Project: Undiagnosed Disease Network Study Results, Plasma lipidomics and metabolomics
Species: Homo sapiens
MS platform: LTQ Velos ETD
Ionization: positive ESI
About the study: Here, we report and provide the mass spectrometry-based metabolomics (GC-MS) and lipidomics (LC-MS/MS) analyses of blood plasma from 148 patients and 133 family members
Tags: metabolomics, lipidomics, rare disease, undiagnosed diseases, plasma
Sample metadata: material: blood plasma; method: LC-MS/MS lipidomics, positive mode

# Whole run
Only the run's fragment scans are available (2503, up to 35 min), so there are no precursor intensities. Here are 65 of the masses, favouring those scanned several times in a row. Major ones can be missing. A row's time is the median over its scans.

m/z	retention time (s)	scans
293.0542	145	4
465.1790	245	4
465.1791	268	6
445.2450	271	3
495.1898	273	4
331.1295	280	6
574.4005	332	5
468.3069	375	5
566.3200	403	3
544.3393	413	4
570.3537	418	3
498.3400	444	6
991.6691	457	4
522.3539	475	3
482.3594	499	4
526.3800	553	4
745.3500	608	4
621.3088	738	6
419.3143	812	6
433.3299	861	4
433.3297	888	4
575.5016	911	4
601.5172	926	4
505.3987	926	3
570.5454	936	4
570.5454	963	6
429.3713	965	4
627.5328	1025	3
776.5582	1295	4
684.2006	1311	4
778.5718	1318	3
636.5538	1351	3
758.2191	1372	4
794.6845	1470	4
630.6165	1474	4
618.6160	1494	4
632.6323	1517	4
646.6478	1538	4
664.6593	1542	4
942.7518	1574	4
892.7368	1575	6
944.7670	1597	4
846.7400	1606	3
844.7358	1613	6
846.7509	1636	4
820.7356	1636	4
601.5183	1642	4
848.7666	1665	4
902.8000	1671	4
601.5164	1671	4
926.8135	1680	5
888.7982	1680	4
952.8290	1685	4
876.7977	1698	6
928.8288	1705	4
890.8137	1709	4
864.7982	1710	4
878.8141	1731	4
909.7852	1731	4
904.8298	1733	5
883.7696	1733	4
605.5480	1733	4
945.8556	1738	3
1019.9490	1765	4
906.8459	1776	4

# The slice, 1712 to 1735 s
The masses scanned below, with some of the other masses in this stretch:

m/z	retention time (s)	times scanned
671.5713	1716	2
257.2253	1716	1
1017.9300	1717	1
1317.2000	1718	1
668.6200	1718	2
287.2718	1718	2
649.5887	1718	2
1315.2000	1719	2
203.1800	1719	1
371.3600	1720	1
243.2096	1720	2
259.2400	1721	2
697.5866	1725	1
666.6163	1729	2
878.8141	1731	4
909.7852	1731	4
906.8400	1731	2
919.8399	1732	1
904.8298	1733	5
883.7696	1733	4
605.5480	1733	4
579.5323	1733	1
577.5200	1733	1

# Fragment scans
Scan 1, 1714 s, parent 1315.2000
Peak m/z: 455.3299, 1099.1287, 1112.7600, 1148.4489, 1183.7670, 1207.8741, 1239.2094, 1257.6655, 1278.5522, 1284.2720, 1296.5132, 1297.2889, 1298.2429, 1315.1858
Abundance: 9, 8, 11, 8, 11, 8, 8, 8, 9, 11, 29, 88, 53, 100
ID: The ion is C90H156NO4+. This ion alone may not settle the call. Some main peaks are unassigned, so the spectrum may be mixed.

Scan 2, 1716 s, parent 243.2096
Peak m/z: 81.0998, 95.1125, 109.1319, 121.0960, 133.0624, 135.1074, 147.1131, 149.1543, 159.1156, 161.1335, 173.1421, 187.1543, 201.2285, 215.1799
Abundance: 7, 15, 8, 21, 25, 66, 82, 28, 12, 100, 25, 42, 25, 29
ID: The ion is C18H27+. This scan alone may not settle the call. Some main peaks are unassigned, so the spectrum may be mixed.

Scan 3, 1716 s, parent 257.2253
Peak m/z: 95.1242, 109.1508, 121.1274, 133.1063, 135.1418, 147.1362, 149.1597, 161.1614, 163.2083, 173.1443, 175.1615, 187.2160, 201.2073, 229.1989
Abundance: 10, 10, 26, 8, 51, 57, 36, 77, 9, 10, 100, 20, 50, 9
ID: The ion is C19H29+. This scan alone may not settle the call. Some main peaks are unassigned, so the spectrum may be mixed.

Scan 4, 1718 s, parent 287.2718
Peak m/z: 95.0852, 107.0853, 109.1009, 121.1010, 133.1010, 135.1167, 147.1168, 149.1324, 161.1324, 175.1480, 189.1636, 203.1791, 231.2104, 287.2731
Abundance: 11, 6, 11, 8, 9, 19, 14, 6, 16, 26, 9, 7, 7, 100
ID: The ion is C21H35+. (p = 0.99).
Peak assignments:
  95.0852 C7H11+
  107.0853 C8H11+
  109.1009 C8H13+
  121.1010 C9H13+
  133.1010 C10H13+
  135.1167 C10H15+
  147.1168 C11H15+
  149.1324 C11H17+
  161.1324 C12H17+
  175.1480 C13H19+
  189.1636 C14H21+ (C7H14 lost)
  203.1791 C15H23+ (C6H12 lost)
  231.2104 C17H27+ (C4H8 lost)
  287.2731 precursor

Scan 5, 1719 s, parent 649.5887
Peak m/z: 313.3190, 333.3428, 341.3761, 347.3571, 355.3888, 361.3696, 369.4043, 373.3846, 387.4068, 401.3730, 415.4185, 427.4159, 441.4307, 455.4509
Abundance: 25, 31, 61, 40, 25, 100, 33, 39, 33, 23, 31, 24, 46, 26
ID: Best ion formula, uncertain: C45H77O2+. This scan alone may not settle the call. Some main peaks are unassigned, so the spectrum may be mixed.

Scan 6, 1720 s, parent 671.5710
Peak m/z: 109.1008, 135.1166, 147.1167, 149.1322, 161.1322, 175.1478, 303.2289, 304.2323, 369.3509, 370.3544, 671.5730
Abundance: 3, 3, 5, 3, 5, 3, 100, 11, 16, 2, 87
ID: Level 3: C45H76O2 | [M+Na]+ | CE 18:2 or isomer. Belongs to cholesteryl ester.
Peak assignments:
  161.1322 C12H17+
  303.2289 C18H32NaO2+
  369.3509 C27H45+
  671.5730 precursor

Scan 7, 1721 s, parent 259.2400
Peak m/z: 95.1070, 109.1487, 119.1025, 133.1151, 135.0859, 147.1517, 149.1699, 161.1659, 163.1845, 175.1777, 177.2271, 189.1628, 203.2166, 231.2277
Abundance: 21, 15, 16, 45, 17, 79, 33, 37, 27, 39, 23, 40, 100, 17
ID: The ion is C19H31+. This scan alone may not settle the call. Some main peaks are unassigned, so the spectrum may be mixed.

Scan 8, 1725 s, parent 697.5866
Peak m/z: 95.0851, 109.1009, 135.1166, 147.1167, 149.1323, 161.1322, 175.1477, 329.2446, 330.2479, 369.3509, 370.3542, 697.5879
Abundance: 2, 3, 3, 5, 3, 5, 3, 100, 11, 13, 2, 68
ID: Ion C47H78NaO2+, likely [M+Na]+ of C47H78O2; structure open. (p = 0.94). Likely class: Steroids and steroid derivatives.
Peak assignments:
  147.1167 C11H15+
  161.1322 C12H17+
  329.2446 C20H34NaO2+
  369.3509 C27H45+
  697.5879 precursor

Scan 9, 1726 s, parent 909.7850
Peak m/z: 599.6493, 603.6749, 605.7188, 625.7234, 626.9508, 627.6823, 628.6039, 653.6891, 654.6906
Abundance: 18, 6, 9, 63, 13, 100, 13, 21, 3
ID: The ion is C57H106NaO6+. This scan alone may not settle the call.

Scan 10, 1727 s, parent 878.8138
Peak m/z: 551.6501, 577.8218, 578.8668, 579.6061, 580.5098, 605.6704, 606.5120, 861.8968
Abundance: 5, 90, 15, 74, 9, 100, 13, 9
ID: Best ion formula, uncertain: C55H108NO6+.

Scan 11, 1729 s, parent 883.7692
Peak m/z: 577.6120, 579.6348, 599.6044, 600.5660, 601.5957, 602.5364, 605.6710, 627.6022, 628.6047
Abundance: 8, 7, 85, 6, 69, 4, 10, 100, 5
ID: The ion is C55H104NaO6+. This scan alone may not settle the call.

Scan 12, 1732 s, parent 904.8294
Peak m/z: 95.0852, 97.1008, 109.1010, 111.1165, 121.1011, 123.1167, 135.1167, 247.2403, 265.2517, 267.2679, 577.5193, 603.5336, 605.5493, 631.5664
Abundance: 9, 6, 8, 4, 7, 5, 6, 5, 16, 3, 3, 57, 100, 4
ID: [M+NH4]+ of TG 54:2, C57H106O6 (rule-based lipid annotation). Sum composition; the individual chains are not resolved.
Peak assignments:
  95.0852 C7H11+
  97.1008 C7H13+
  109.1010 C8H13+
  121.1011 C9H13+
  123.1167 C9H15+
  135.1167 C10H15+
  265.2517 C18H33O+
  603.5336 C39H71O4+
  605.5493 C39H73O4+

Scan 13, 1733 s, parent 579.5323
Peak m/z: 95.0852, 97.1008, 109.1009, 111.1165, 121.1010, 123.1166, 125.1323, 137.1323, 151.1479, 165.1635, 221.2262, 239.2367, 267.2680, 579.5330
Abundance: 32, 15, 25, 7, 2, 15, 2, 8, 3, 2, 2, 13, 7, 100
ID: The ion is C37H71O4+. (p = 1.00). Likely class: Glycerolipids.
Peak assignments:
  95.0852 C7H11+
  97.1008 C7H13+
  109.1009 C8H13+
  111.1165 C8H15+
  121.1010 C9H13+
  123.1166 C9H15+
  125.1323 C9H17+
  137.1323 C10H17+
  151.1479 C11H19+
  165.1635 C12H21+
  221.2262 C16H29+
  239.2367 C16H31O+
  267.2680 C18H35O+
  579.5330 precursor

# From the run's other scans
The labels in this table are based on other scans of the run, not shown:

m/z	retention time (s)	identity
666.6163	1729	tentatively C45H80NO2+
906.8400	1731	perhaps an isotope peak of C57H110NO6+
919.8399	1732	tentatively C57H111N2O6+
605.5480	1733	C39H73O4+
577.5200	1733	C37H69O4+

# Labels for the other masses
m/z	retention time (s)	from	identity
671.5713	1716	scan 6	tentatively CE 18:2 or an isomer, C45H76O2 [M+Na]+
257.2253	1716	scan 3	probably C19H29+ (the spectrum may be mixed)
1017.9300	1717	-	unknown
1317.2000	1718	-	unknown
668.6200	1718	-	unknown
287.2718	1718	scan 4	C21H35+
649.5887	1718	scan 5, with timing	probably [M+H]+ of the molecule that gives 671.5713 (tentatively CE 18:2 or an isomer)
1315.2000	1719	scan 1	probably C90H156NO4+ (the spectrum may be mixed)
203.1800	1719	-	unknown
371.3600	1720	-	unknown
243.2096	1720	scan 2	probably C18H27+ (the spectrum may be mixed)
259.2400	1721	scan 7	probably C19H31+ (the spectrum may be mixed)
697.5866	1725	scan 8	probably C47H78O2 [M+Na]+
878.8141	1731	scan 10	tentatively C55H108NO6+
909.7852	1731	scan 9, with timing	probably [M+Na]+ of the molecule that gives 904.8298 (TG 54:2)
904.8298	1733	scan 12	TG 54:2, C57H106O6 [M+NH4]+
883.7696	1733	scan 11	probably C55H104NaO6+
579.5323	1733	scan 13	C37H71O4+

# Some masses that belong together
- At 1716 s, 2 masses probably come from one molecule, tentatively CE 18:2 or an isomer (C45H76O2): 671.5713 [M+Na]+ and 649.5887 [M+H]+.
- At 1733 s, 2 masses probably come from one molecule, TG 54:2 (C57H106O6): 904.8298 [M+NH4]+ and 909.7852 [M+Na]+.